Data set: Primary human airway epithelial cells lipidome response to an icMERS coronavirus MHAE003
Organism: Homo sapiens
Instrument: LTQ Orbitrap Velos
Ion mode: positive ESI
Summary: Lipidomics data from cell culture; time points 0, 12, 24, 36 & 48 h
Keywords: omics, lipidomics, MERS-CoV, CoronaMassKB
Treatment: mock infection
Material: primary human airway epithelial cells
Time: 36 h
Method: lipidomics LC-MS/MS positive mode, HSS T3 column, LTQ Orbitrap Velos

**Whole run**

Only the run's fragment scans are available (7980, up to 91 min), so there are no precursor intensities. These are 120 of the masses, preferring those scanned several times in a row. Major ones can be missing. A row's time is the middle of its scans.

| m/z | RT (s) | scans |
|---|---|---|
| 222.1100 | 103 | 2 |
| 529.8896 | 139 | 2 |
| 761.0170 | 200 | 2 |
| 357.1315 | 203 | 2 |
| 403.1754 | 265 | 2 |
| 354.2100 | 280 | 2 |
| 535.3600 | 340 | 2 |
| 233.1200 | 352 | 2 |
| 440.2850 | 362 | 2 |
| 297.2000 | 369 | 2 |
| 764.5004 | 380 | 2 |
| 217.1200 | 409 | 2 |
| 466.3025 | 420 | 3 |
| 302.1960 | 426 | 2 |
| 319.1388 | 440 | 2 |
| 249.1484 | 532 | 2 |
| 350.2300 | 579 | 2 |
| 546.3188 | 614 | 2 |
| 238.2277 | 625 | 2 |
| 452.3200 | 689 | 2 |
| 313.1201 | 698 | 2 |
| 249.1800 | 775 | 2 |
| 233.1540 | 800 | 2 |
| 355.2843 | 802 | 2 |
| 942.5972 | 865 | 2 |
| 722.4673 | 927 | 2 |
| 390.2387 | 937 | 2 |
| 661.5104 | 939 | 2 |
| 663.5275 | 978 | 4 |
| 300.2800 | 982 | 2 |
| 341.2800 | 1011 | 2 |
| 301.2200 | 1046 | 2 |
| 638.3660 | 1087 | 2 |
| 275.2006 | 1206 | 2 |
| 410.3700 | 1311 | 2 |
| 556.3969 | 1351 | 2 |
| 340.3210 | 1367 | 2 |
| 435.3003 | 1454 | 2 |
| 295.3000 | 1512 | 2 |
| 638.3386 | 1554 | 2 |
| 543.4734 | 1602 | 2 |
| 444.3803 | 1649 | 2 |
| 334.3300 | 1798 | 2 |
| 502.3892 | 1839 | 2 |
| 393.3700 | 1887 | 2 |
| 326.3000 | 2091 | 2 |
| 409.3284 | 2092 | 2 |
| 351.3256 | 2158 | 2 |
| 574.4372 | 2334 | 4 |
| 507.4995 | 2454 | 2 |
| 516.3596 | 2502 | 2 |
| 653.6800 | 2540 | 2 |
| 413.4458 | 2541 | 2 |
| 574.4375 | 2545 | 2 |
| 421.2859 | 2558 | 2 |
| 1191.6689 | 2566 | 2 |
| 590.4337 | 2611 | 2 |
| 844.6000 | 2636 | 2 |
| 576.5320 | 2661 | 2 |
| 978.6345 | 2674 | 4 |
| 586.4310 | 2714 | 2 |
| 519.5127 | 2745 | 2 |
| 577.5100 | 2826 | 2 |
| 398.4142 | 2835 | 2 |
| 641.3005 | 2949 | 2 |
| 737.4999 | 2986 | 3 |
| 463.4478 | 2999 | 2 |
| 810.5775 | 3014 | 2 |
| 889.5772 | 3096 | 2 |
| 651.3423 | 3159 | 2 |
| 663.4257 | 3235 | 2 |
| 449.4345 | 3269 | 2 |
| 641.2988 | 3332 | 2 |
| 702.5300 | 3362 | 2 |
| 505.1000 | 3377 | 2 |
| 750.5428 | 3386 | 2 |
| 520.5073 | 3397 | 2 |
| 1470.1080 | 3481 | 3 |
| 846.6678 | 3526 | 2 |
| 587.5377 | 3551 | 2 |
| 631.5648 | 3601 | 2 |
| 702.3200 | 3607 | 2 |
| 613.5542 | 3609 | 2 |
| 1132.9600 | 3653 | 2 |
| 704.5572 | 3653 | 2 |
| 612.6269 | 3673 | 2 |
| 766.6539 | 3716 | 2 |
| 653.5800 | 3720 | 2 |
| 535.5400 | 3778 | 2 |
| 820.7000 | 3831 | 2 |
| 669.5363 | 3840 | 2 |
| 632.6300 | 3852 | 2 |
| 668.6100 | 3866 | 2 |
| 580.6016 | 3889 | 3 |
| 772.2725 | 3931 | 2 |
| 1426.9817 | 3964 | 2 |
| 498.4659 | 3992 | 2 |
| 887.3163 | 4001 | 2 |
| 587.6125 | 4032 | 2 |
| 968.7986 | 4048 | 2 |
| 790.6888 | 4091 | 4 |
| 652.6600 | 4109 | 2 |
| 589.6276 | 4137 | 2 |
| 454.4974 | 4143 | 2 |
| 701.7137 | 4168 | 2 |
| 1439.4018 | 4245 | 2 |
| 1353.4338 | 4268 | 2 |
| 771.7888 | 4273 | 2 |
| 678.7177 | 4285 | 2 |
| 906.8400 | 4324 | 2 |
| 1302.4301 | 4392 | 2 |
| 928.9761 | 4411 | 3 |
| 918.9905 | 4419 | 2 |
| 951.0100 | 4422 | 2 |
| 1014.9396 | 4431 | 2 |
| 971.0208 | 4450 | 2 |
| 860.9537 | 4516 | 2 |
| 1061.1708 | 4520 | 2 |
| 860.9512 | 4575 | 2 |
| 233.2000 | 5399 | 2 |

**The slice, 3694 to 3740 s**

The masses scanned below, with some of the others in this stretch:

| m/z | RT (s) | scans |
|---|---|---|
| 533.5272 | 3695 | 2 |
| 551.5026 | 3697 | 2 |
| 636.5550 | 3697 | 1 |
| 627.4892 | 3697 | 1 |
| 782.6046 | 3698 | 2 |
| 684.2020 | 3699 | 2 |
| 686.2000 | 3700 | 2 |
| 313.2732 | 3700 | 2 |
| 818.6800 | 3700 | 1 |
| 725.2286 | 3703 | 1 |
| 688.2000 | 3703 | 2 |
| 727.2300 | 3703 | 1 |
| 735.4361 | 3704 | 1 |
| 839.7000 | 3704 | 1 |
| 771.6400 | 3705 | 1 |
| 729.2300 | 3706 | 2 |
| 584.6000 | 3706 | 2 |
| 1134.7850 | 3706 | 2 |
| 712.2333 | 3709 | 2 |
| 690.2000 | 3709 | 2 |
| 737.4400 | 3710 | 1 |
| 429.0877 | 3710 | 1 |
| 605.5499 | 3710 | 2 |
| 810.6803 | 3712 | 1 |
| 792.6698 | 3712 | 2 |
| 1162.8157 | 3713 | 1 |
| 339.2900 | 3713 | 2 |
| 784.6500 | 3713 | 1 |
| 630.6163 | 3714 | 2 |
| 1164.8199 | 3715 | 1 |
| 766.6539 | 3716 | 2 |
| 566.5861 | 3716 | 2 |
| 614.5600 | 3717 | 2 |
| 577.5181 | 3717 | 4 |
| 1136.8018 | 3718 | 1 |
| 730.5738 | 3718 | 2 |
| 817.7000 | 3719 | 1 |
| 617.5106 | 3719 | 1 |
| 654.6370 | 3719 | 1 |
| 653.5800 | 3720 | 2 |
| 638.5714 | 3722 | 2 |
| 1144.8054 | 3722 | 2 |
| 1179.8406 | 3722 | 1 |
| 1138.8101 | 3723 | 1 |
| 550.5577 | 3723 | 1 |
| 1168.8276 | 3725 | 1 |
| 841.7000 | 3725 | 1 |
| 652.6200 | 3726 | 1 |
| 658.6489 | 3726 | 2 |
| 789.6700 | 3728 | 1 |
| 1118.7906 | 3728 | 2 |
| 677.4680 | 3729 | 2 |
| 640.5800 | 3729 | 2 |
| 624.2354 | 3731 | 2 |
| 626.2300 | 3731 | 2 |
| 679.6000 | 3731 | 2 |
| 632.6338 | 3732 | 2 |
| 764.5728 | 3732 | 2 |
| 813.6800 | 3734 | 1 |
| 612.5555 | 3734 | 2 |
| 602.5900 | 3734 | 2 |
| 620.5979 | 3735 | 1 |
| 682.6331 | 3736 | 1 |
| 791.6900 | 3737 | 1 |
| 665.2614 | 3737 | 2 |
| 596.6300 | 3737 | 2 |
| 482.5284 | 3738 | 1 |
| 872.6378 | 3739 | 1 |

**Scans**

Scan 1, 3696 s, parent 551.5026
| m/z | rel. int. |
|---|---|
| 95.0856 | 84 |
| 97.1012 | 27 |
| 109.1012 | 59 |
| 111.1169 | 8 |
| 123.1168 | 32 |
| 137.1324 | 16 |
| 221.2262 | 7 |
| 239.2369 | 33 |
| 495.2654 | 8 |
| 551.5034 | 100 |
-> Composition C35H67O4+; not identified further. Class: Glycerolipids.
Peak assignments: 551.5034 = C35H67O4+ precursor | 239.2369 = C16H31O+ | 221.2262 = C16H29+ | 137.1324 = C10H17+ | 123.1168 = C9H15+ | 111.1169 = C8H15+ | 109.1012 = C8H13+ | 97.1012 = C7H13+ | 95.0856 = C7H11+

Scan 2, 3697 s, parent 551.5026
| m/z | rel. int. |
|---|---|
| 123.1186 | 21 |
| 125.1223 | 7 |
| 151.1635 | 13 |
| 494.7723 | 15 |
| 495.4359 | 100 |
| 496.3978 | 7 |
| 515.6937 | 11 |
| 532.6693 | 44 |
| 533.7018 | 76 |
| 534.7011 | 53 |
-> Reads as inorganic or metal-containing ion.

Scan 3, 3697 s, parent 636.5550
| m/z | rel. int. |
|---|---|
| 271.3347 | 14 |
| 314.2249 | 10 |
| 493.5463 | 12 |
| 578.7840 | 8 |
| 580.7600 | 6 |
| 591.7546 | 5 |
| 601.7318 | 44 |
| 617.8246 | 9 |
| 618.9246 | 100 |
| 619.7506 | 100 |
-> Ion formula probably C39H74NO5+. This scan alone may not settle the call.

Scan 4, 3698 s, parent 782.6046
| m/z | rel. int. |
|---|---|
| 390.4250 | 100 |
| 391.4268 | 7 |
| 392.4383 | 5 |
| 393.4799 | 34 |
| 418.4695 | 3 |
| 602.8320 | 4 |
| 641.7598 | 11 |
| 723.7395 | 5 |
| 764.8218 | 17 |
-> Composition C45H85NO7P+; not identified further. This scan alone may not settle the call.

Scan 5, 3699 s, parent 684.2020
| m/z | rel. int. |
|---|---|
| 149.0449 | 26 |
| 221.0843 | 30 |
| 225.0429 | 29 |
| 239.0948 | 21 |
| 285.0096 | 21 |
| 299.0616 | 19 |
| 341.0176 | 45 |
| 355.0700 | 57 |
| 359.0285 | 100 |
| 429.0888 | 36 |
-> Reads as siloxane background ion.

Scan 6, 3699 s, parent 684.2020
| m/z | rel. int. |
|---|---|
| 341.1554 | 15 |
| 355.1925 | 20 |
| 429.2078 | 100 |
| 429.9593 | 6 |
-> Reads as siloxane background ion. This scan alone may not settle the call.

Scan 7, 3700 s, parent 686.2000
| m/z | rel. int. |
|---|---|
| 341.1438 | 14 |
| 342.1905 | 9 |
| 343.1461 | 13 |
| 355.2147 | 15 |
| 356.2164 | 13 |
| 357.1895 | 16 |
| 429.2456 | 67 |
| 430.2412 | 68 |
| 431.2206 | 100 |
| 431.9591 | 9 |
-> Reads as siloxane background ion. This scan alone may not settle the call.

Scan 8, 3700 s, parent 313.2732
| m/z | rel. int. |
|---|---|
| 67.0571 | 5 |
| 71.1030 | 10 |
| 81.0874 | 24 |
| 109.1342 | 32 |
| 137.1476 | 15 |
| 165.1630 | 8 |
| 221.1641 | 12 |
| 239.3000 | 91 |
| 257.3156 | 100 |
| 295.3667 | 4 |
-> Composition C19H37O3+; not identified further. This scan alone may not settle the call. Much of the strong signal is not assigned to this ion.

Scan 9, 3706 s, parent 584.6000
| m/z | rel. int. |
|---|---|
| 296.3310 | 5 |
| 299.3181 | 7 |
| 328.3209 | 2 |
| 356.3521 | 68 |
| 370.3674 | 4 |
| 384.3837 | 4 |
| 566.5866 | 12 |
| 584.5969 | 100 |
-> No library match. Formula candidates: C37H78NO3+ 0.69. Top candidate: [M+H]+ of C37H77NO3. Under C37H78NO3+: assigned product ions: 566.5866 C37H76NO2+, 384.3837 C24H50NO2+, 370.3674 C23H48NO2+, 356.3521 C22H46NO2+, 296.3310 C20H42N+.

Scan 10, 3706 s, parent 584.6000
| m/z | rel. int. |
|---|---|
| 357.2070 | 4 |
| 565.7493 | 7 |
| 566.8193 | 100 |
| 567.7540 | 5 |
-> Reads as inorganic or metal-containing ion.

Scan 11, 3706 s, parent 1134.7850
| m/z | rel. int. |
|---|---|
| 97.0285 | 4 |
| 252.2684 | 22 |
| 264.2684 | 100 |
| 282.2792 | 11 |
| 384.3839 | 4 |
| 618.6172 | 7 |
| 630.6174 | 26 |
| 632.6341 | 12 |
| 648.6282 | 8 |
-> [M+H]+ of C60H111NO18; a weak lead is iGb3Cer d18:1/24:1, CCCCCCCCC=CCCCCCCCCCCCCCC(=O)NC(COC1OC(CO)C(OC2OC(CO)C(O)C(OC3OC(CO)C(O)C(O)C3O)C2O)C(O)C1O)C(O)C=CCCCCCCCCCCCCC or something close to it. Class: Sphingolipids.
Peak assignments: 648.6282 = C42H82NO3+ | 632.6341 = C42H82NO2+ | 630.6174 = C42H80NO2+ | 384.3839 = C24H50NO2+ | 282.2792 = C18H36NO+ | 264.2684 = C18H34N+ | 252.2684 = C17H34N+

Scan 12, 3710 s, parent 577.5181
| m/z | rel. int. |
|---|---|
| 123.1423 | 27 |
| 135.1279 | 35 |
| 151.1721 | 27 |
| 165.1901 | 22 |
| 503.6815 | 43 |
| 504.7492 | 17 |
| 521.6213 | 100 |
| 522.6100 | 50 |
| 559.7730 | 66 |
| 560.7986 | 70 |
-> Reads as inorganic or metal-containing ion.

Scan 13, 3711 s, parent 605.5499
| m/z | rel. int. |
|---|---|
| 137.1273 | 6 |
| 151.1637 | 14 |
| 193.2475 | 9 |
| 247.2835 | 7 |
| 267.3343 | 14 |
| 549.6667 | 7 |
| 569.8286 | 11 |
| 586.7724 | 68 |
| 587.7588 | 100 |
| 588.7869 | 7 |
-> Reads as inorganic or metal-containing ion.

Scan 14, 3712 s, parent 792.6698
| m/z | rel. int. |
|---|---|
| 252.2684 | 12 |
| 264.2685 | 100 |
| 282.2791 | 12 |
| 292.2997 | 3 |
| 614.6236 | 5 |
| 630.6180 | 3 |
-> Probably HexCer 42:2;O2, C48H91NO8, as [M+H-H2O]+.
Peak assignments: 614.6236 = C42H80NO+ | 282.2791 = C18H36NO+ | 264.2685 = C18H34N+ | 252.2684 = C17H34N+

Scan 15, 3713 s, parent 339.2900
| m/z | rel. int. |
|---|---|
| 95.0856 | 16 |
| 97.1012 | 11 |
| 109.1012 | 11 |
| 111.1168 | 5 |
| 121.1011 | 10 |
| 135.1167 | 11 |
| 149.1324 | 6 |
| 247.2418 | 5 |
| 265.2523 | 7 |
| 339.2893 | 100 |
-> Likely formula C21H40O4 ([M+H-H2O]+, ion C21H39O3+).
Peak assignments: 339.2893 = C21H39O3+ precursor | 265.2523 = C18H33O+ (loss of C3H6O2) | 247.2418 = C18H31+ (loss of C3H8O3) | 149.1324 = C11H17+ | 135.1167 = C10H15+ | 121.1011 = C9H13+ | 111.1168 = C8H15+ | 109.1012 = C8H13+ | 97.1012 = C7H13+ | 95.0856 = C7H11+

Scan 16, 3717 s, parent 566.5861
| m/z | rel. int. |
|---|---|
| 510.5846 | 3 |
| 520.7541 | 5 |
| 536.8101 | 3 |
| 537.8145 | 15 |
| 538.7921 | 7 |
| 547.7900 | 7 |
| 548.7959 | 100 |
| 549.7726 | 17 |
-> Composition C37H76NO2+; not identified further. This scan alone may not settle the call.

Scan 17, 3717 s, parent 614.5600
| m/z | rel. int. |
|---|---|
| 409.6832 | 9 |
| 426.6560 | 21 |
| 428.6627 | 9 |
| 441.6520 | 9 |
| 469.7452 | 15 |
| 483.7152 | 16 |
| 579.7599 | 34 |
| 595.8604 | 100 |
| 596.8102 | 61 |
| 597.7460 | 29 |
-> Reads as inorganic or metal-containing ion.

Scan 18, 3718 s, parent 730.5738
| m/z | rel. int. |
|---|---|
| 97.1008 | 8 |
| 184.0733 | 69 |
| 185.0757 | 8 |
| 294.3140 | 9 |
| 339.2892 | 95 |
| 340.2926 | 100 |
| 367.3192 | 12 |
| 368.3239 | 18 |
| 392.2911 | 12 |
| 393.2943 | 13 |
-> Composition C41H81NO7P+; not identified further. Class: Glycerophospholipids.
Peak assignments: 392.2911 = C20H43NO4P+ | 367.3192 = C23H43O3+ | 339.2892 = C21H39O3+ | 294.3140 = C20H40N+ | 184.0733 = C5H15NO4P+ | 97.1008 = C7H13+

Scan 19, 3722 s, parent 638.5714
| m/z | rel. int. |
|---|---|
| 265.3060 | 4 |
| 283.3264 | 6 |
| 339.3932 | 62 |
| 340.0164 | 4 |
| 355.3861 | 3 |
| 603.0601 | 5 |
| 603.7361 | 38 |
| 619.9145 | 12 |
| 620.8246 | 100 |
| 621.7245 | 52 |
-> Composition C39H76NO5+; not identified further. This scan alone may not settle the call. Much of the strong signal is not assigned to this ion.

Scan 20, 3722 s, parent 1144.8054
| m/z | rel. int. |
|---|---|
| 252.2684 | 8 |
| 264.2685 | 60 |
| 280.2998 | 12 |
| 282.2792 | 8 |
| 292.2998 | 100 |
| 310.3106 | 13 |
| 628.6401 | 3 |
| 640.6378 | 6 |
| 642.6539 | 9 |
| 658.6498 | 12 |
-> Ion formula probably C62H114NO17+.
Peak assignments: 658.6498 = C44H84NO2+ | 642.6539 = C44H84NO+ | 640.6378 = C44H82NO+ | 310.3106 = C20H40NO+ | 292.2998 = C20H38N+ | 282.2792 = C18H36NO+ | 280.2998 = C19H38N+ | 264.2685 = C18H34N+ | 252.2684 = C17H34N+

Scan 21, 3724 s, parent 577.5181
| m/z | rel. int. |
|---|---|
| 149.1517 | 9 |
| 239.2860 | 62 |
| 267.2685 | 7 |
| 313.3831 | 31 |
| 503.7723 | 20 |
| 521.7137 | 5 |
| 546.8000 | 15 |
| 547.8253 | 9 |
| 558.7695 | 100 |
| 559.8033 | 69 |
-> Composition C37H69O4+; not identified further. This scan alone may not settle the call.

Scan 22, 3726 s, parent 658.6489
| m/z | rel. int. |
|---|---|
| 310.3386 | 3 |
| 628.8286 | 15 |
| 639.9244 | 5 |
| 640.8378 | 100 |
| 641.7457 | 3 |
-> Composition C44H84NO2+; not identified further. This scan alone may not settle the call. Much of the strong signal is not assigned to this ion.

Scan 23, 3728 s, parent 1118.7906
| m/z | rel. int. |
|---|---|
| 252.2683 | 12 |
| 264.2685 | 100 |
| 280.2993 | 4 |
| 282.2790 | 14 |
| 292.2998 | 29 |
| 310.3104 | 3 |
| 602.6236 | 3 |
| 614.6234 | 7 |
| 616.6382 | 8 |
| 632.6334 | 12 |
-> [M+H-H2O]+ of C60H113NO18; a weak lead is CCCCCCCCCCCCCC=CC(O)C(COC1OC(CO)C(OC2OC(CO)C(OC3OC(CO)C(O)C(O)C3O)C(O)C2O)C(O)C1O)NC(=O)CCCCCCCCCCCCCCCCCCCCCCC or something close to it. Class: Sphingolipids.
Ranked candidates for C60H113NO18 [M+H-H2O]+: 0.25 CCCCCCCCCCCCCC=CC(O)C(COC1OC(CO)C(OC2OC(CO)C(OC3OC(CO)C(O)C(O)C3O)C(O)C2O)C(O)C1O)NC(=O)CCCCCCCCCCCCCCCCCCCCCCC | 0.07 CCCCCCCCCCCCCC=CC(O)C(COC1OC(CO)C(O)C(OC2OC(CO)C(O)C(O)C2O)C1OC1OC(CO)C(O)C(O)C1O)NC(=O)CCCCCCCCCCCCCCCCCCCCCCC | 0.06 CCCCCCCCCCCCCC=CC(O)C(COC1OC(COC2OC(CO)C(OC3OC(CO)C(O)C(O)C3O)C(O)C2O)C(O)C(O)C1O)NC(=O)CCCCCCCCCCCCCCCCCCCCCCC | 0.06 iGb3Cer d18:1/24:0, CCCCCCCCCCCCCC=CC(O)C(COC1OC(CO)C(OC2OC(CO)C(O)C(OC3OC(CO)C(O)C(O)C3O)C2O)C(O)C1O)NC(=O)CCCCCCCCCCCCCCCCCCCCCCC | 0.56 not listed
Peak assignments: 632.6334 = C42H82NO2+ | 616.6382 = C42H82NO+ | 292.2998 = C20H38N+ | 282.2790 = C18H36NO+ | 264.2685 = C18H34N+ | 252.2683 = C17H34N+

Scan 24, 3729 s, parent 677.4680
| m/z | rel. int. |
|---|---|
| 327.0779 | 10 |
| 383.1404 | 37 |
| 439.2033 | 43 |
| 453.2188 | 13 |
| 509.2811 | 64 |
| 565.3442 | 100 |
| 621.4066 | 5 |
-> Ion formula probably C43H66O4P+.
Peak assignments: 621.4066 = C39H58O4P+ (loss of C4H8) | 565.3442 = C35H50O4P+ | 509.2811 = C31H42O4P+ | 453.2188 = C27H34O4P+ | 439.2033 = C26H32O4P+ | 383.1404 = C22H24O4P+ | 327.0779 = C18H16O4P+

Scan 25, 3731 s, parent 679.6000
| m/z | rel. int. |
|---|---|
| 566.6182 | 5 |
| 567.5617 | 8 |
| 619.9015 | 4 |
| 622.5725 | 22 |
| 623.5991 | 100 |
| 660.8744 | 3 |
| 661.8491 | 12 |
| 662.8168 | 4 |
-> Reads as inorganic or metal-containing ion.

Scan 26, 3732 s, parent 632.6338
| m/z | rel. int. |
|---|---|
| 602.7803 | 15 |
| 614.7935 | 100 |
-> Reads as inorganic or metal-containing ion.

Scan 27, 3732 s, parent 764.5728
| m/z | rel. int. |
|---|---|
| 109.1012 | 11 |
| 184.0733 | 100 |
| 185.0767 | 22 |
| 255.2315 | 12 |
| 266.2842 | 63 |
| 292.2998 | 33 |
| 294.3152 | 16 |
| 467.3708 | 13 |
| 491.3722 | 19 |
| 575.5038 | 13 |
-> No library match. No confident formula. Small ions: 109.1012 C8H13+.

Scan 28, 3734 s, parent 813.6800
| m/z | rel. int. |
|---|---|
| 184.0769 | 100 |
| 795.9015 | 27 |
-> Probably SM 42:2;O2, C47H93N2O6P, as [M+H]+.

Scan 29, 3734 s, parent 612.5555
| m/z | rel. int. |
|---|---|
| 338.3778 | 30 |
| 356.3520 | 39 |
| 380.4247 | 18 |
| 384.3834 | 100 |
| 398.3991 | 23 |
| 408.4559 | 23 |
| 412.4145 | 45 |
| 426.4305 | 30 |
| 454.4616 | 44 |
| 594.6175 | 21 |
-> Ion formula probably C37H74NO5+.
Peak assignments: 454.4616 = C29H60NO2+ | 426.4305 = C27H56NO2+ | 412.4145 = C26H54NO2+ | 408.4559 = C28H58N+ | 398.3991 = C25H52NO2+ | 384.3834 = C24H50NO2+ | 380.4247 = C26H54N+ | 356.3520 = C22H46NO2+ | 338.3778 = C23H48N+

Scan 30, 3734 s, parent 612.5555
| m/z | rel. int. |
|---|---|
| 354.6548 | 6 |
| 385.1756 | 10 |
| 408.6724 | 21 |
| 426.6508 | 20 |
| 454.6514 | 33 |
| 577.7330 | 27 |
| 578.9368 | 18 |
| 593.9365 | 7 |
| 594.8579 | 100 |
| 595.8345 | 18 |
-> Ion formula probably C37H74NO5+. Much of the strong signal is not assigned to this ion.

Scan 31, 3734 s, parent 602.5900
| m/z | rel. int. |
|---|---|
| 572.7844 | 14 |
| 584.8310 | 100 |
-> Reads as inorganic or metal-containing ion.

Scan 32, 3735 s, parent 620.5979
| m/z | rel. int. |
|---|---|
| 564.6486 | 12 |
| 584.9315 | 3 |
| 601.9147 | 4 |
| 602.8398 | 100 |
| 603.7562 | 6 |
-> Reads as inorganic or metal-containing ion.

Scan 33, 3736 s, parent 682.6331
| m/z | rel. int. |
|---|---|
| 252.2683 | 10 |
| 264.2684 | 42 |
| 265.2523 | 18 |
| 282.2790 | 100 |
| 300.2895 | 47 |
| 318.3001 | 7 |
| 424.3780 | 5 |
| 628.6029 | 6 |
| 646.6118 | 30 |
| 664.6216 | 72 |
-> Tentatively the lipid Cer 42:1;O4 (C42H83NO5, [M+H]+).
Peak assignments: 664.6216 = C42H82NO4+ (loss of H2O) | 646.6118 = C42H80NO3+ (loss of 2 H2O) | 628.6029 = C42H78NO2+ (loss of 3 H2O) | 424.3780 = C26H50NO3+ | 318.3001 = C18H40NO3+ | 300.2895 = C18H38NO2+ | 282.2790 = C18H36NO+ | 265.2523 = C18H33O+ | 264.2684 = C18H34N+ | 252.2683 = C17H34N+

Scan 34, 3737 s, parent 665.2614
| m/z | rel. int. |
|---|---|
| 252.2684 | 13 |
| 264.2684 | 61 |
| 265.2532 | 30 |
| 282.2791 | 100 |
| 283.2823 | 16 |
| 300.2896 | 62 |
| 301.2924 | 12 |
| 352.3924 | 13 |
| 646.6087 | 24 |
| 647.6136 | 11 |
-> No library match. No confident formula.

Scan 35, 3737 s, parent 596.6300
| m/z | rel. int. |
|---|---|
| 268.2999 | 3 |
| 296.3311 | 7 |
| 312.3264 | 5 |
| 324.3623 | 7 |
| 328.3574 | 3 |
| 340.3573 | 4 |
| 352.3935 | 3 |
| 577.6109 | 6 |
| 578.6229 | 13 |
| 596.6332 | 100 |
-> Likely formula C39H81NO2 ([M+H]+, ion C39H82NO2+).
Peak assignments: 596.6332 = C39H82NO2+ precursor | 578.6229 = C39H80NO+ (loss of H2O) | 352.3935 = C24H50N+ | 340.3573 = C22H46NO+ | 328.3574 = C21H46NO+ | 324.3623 = C22H46N+ | 312.3264 = C20H42NO+ | 296.3311 = C20H42N+ | 268.2999 = C18H38N+

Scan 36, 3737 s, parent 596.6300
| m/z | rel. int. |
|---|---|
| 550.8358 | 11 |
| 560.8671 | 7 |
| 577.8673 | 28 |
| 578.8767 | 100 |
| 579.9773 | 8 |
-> Reads as inorganic or metal-containing ion.

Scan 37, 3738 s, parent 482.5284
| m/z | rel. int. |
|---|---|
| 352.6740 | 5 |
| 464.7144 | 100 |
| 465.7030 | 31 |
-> Composition C32H68NO+; not identified further. This scan alone may not settle the call.

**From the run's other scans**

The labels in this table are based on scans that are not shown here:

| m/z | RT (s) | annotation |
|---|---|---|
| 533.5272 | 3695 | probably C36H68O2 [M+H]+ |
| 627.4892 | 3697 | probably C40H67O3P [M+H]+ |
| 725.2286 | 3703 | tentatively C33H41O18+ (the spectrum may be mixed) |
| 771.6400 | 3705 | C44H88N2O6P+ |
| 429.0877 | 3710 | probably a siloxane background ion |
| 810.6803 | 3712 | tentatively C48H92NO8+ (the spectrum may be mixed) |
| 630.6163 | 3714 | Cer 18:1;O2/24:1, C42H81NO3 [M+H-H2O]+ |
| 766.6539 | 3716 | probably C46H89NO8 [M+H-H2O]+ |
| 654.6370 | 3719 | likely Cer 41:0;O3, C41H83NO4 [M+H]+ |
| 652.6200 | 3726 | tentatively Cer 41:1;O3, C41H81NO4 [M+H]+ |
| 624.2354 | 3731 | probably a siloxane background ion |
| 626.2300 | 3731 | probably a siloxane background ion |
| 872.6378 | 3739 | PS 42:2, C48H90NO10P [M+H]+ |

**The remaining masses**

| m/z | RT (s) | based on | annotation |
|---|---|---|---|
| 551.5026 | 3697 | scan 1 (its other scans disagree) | C35H67O4+ |
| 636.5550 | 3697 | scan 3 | tentatively C39H74NO5+ |
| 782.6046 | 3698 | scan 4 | probably C45H85NO7P+ |
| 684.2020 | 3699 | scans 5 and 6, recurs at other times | probably a siloxane background ion (perhaps background, or a peak's tail) |
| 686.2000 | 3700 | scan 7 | probably a siloxane background ion |
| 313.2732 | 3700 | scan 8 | probably C19H37O3+ (the spectrum may be mixed) |
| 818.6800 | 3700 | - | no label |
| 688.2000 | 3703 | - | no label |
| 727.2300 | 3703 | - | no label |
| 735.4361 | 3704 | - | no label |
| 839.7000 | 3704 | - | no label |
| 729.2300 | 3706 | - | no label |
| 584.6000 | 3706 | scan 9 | no label |
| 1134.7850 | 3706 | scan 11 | tentatively iGb3Cer d18:1/24:1 or an isomer, C60H111NO18 [M+H]+ |
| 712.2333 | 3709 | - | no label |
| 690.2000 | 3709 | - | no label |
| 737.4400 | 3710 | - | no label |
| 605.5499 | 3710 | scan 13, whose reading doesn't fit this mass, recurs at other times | no label (perhaps background, or a peak's tail) |
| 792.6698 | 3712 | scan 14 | likely HexCer 42:2;O2, C48H91NO8 [M+H-H2O]+ |
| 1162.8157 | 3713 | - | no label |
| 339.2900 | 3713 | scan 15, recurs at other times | probably C21H40O4 [M+H-H2O]+ (perhaps background, or a peak's tail) |
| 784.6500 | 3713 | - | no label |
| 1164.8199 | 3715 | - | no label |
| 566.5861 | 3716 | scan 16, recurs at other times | probably C37H76NO2+ (perhaps background, or a peak's tail) |
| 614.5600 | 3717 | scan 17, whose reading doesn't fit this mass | no label |
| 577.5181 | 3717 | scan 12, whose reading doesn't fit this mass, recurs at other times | no label (perhaps background, or a peak's tail) |
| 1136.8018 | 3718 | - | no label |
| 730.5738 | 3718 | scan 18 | C41H81NO7P+ |
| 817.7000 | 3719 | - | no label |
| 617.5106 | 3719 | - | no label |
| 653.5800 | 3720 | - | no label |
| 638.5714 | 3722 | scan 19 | probably C39H76NO5+ (the spectrum may be mixed) |
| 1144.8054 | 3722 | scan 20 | tentatively C62H114NO17+ |
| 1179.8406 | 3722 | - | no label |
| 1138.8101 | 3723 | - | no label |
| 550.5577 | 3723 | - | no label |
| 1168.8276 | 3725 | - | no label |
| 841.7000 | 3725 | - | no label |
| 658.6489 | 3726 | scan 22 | probably C44H84NO2+ (the spectrum may be mixed) |
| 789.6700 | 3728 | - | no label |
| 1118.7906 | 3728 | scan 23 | tentatively CCCCCCCCCCCCCC=CC(O)C(COC1OC(CO)C(OC2OC(CO)C(OC3OC(CO)C(O)C(O)C3O)C(O)C2O)C(O)C1O)NC(=O)CCCCCCCCCCCCCCCCCCCCCCC or an isomer, C60H113NO18 [M+H-H2O]+ |
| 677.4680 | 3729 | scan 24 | tentatively C43H66O4P+ |
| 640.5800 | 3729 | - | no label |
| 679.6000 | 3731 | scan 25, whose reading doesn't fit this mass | no label |
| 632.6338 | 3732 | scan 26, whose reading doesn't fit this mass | no label |
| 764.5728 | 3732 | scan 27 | no label |
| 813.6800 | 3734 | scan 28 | likely SM 42:2;O2, C47H93N2O6P [M+H]+ |
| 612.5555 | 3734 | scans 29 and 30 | tentatively C37H74NO5+ |
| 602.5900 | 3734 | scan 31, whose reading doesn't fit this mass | no label |
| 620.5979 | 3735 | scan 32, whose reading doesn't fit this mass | no label |
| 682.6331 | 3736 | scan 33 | tentatively Cer 42:1;O4, C42H83NO5 [M+H]+ |
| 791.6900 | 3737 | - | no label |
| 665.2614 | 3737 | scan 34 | no label |
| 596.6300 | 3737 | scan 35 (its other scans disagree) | probably C39H81NO2 [M+H]+ |
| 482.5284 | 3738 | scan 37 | probably C32H68NO+ |